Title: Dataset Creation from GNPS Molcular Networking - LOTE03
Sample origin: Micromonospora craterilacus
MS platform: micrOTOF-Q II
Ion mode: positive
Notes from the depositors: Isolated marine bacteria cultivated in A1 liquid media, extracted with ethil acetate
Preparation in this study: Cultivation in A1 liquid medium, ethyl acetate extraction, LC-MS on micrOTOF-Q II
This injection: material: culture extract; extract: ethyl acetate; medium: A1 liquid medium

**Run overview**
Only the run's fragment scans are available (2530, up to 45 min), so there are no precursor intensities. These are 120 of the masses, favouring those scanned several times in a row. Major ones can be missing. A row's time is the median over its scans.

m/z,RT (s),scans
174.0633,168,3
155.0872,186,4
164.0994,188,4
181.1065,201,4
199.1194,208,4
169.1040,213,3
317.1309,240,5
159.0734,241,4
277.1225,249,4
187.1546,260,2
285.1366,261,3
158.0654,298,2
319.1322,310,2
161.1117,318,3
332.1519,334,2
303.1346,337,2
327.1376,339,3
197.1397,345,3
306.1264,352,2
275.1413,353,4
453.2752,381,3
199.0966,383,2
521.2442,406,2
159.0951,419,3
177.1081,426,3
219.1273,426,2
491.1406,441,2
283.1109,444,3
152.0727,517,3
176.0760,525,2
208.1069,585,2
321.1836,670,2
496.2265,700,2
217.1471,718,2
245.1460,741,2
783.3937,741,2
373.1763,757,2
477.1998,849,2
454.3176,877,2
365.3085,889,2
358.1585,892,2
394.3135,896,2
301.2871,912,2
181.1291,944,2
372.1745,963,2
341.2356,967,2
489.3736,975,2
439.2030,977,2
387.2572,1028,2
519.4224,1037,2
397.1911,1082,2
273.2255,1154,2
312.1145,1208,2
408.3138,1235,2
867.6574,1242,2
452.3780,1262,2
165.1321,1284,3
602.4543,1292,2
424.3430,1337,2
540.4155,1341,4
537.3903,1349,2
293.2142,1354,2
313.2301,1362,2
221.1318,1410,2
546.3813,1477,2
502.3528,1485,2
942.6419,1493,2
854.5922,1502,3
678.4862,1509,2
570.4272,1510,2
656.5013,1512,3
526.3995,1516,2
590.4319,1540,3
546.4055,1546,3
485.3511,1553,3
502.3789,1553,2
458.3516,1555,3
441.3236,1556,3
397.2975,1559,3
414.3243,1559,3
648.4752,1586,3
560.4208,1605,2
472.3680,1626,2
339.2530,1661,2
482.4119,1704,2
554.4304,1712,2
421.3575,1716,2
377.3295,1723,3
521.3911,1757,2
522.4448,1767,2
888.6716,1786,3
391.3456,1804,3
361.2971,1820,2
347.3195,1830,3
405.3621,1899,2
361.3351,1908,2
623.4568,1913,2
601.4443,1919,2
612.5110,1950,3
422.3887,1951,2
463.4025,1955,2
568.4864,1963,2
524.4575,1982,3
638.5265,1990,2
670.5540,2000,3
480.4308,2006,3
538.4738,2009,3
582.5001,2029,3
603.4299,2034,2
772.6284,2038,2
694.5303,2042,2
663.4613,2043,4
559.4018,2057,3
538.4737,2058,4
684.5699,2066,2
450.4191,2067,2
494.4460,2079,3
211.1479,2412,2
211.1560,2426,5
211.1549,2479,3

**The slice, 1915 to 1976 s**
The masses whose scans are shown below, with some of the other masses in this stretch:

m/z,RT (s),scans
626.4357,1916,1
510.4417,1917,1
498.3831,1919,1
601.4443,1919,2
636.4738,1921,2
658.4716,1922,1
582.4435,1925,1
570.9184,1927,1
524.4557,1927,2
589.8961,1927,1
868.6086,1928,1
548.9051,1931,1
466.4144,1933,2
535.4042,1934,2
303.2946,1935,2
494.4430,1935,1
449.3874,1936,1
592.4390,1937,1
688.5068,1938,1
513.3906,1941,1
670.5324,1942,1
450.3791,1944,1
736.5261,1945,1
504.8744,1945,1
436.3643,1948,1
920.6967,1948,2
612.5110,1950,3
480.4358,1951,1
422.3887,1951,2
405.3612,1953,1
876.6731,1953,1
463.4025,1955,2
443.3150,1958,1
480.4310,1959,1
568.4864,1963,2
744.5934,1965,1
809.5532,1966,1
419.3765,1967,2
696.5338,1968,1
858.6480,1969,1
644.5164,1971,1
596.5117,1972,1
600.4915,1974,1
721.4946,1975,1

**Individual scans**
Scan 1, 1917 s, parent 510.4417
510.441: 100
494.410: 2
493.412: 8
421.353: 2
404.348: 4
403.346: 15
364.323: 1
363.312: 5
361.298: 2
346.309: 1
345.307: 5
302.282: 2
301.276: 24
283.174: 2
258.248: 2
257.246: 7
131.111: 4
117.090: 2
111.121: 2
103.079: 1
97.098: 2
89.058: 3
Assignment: Ion C27H60NO7+, likely [M+NH4]+ of C27H56O7; structure open.

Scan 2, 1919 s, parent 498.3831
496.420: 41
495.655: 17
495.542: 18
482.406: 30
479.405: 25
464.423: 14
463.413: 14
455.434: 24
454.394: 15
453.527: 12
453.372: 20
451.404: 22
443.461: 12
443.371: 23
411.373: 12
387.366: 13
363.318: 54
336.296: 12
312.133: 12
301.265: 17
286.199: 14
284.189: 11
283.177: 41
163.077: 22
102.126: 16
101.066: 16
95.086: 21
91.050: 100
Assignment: Losses from the precursor: CO2 to 454.394. Low-mass fragments fit 102.126 C6H16N+, 95.086 C7H11+.

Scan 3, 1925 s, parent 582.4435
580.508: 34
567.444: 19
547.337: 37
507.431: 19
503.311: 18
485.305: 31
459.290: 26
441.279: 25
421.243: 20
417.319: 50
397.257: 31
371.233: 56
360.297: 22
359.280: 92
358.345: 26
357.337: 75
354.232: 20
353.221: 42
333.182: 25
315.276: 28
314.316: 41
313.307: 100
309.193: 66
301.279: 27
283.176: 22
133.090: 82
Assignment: Formula candidates: C33H60NO7+ 0.10.

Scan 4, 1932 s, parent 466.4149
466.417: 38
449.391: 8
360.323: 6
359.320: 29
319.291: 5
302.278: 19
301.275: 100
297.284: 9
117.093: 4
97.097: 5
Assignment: Ion C25H56NO6+, likely [M+NH4]+ of C25H52O6; structure open. Much of the strong signal is not assigned to this ion.

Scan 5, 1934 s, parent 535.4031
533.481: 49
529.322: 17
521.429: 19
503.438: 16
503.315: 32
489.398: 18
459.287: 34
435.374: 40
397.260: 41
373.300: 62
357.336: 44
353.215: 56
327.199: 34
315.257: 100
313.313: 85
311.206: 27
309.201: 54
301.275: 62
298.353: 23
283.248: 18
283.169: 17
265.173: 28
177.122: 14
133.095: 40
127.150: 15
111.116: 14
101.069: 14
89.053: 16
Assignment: Losses from the precursor: CH2O2 to 489.398. Low-mass fragments fit 127.150 C9H19+, 111.116 C8H15+.

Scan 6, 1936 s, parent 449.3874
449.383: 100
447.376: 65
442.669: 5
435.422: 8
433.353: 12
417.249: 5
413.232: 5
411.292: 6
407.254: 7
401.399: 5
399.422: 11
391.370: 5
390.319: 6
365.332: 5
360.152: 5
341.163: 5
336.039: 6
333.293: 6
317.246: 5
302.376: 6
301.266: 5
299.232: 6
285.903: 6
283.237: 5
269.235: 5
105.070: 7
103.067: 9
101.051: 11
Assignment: Comes out with scan 4, and together they fit one molecule, C25H52O6, as [M+NH4]+ there and [M+H]+ here. So this ion is probably C25H53O6+.

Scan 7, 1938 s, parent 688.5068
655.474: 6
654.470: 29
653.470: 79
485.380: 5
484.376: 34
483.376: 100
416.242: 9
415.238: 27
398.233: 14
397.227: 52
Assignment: Composition C37H70NO10+; not identified further. Estimated probability 0.99.
Assigned peaks: 653.470: C37H65O9+ (H2O + NH3 lost) | 415.238: C21H35O8+

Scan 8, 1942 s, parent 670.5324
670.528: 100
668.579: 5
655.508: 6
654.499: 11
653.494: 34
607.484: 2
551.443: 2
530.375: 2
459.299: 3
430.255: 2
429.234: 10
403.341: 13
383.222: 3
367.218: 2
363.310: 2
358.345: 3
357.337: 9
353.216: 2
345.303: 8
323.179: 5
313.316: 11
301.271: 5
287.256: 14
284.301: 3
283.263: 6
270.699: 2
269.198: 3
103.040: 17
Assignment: Formula candidates: C38H72NO8+ 0.18.

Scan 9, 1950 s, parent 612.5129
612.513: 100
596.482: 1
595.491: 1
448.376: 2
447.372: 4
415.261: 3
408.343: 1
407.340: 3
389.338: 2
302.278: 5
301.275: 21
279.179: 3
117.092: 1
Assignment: Ion formula probably C32H70NO9+. Estimated probability 0.69.
Assigned peaks: 407.340: C22H47O6+ | 301.275: C18H37O3+ | 279.179: C13H27O6+ | 117.092: C6H13O2+

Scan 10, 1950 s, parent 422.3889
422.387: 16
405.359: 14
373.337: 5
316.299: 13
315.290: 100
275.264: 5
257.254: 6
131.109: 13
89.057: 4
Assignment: Ion C23H52NO5+, likely [M+NH4]+ of C23H48O5; structure open. Much of the strong signal is not assigned to this ion.

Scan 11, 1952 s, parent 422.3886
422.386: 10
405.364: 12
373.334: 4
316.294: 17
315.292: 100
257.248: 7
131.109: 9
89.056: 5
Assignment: Ion C23H52NO5+, likely [M+NH4]+ of C23H48O5; structure open. Much of the strong signal is not assigned to this ion.

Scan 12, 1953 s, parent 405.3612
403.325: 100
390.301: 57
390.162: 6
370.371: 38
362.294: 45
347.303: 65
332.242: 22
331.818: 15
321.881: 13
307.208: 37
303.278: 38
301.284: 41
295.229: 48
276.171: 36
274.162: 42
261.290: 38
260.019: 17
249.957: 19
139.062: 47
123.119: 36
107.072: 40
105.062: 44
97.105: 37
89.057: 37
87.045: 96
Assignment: Elutes with scan 10, and the two masses fit one molecule, C23H48O5, as [M+NH4]+ there and [M+H]+ here. The ion is then C23H49O5+.

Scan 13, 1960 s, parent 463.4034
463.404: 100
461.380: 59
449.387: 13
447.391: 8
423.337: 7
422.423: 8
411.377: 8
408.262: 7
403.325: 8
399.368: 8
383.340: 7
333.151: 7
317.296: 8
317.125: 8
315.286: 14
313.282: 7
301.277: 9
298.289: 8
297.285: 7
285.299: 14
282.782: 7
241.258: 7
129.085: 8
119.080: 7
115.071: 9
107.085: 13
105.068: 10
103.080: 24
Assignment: Low-mass fragments fit 119.080 C4H11N2O2+.

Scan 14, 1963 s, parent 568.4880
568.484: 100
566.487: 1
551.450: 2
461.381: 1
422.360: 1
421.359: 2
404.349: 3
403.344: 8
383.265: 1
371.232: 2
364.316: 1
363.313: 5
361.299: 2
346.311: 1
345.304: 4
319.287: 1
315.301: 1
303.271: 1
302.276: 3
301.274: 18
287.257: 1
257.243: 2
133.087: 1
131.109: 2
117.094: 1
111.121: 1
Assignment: Ion C30H66NO8+, likely [M+NH4]+ of C30H62O8; structure open. Estimated probability 0.83.
Assigned peaks: 568.484: precursor | 551.450: C30H63O8+ (NH3 lost) | 383.265: C18H39O8+ | 363.313: C20H43O5+ | 319.287: C18H39O4+ | 303.271: C21H35O+ | 301.274: C18H37O3+ | 287.257: C17H35O3+

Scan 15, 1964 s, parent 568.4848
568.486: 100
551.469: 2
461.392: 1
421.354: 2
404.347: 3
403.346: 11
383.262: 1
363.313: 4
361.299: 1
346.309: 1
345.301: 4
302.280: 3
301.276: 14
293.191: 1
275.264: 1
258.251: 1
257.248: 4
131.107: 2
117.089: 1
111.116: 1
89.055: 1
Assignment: Ion formula probably C30H66NO8+. Estimated probability 0.84. Class: Organooxygen compounds.
Assigned peaks: 568.486: precursor | 421.354: C23H49O6+ | 383.262: C18H39O8+ | 363.313: C20H43O5+ | 257.248: C16H33O2+ | 131.107: C7H15O2+ | 117.089: C6H13O2+ | 111.116: C8H15+

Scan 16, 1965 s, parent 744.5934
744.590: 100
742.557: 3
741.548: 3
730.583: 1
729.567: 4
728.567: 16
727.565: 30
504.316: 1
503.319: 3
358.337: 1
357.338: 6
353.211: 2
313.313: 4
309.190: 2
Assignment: Losses from the precursor: NH3 to 727.565. Formula candidates: C42H83NO7P+ 0.45.

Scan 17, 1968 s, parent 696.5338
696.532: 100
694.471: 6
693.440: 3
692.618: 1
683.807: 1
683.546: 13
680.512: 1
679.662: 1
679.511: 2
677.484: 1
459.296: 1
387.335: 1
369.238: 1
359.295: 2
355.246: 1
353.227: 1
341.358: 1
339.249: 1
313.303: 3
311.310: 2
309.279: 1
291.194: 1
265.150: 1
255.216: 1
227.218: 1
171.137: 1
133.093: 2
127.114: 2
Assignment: Losses from the precursor: NH3 to 679.511.

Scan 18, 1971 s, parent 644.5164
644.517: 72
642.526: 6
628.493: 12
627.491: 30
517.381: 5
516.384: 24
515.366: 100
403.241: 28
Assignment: Losses from the precursor: NH3 to 627.491. Formula candidates: C42H66N3O2+ 0.25; C35H70N3O7+ 0.18.

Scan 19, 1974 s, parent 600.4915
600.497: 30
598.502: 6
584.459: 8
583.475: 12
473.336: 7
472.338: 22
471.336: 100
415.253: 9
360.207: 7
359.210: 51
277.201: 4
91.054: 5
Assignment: Formula candidates: C34H66NO7+ 0.10.

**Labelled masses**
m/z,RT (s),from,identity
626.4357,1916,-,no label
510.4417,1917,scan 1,probably C27H56O7 [M+NH4]+
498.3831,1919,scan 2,no label
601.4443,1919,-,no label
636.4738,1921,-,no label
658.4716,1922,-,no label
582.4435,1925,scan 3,no label
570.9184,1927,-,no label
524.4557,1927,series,"probably a PEG-type polymer or detergent, one of a series 44.026 Da apart in neutral mass"
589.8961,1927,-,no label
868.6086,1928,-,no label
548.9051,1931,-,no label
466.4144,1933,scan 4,"probably C25H52O6 [M+NH4]+ (the spectrum may be mixed), in a PEG-type series, so probably a contaminant"
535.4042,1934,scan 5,no label
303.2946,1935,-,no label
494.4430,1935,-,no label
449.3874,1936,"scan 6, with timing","probably [M+H]+ of the molecule that gives 466.4144 (C25H52O6), in a PEG-type series, so probably a contaminant"
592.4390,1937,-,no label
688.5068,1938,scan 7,C37H70NO10+
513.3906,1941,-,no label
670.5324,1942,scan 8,no label
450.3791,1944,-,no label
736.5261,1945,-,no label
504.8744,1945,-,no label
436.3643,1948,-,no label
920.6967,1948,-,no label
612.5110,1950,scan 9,"tentatively C32H70NO9+, in a PEG-type series, so probably a contaminant"
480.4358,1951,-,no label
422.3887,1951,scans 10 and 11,"probably C23H48O5 [M+NH4]+ (the spectrum may be mixed), in a PEG-type series, so probably a contaminant"
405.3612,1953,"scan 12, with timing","probably [M+H]+ of the molecule that gives 422.3887 (C23H48O5), in a PEG-type series, so probably a contaminant"
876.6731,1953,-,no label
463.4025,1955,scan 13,no label
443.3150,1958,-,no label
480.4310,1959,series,"probably a PEG-type polymer or detergent, one of a series 44.026 Da apart in neutral mass"
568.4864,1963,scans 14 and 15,"probably C30H62O8 [M+NH4]+, in a PEG-type series, so probably a contaminant"
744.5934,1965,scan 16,no label
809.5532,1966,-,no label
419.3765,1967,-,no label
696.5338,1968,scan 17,no label
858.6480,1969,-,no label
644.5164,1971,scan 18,no label
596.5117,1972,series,"probably a PEG-type polymer or detergent, one of a series 44.026 Da apart in neutral mass"
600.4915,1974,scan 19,no label
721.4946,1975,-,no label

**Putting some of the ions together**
- At 1933 s, 2 masses probably come from one molecule, C25H52O6, in a PEG-type series, so probably a contaminant: 466.4144 [M+NH4]+ and 449.3874 [M+H]+.
- At 1951 s, 2 masses probably come from one molecule, C23H48O5, in a PEG-type series, so probably a contaminant: 422.3887 [M+NH4]+ and 405.3612 [M+H]+.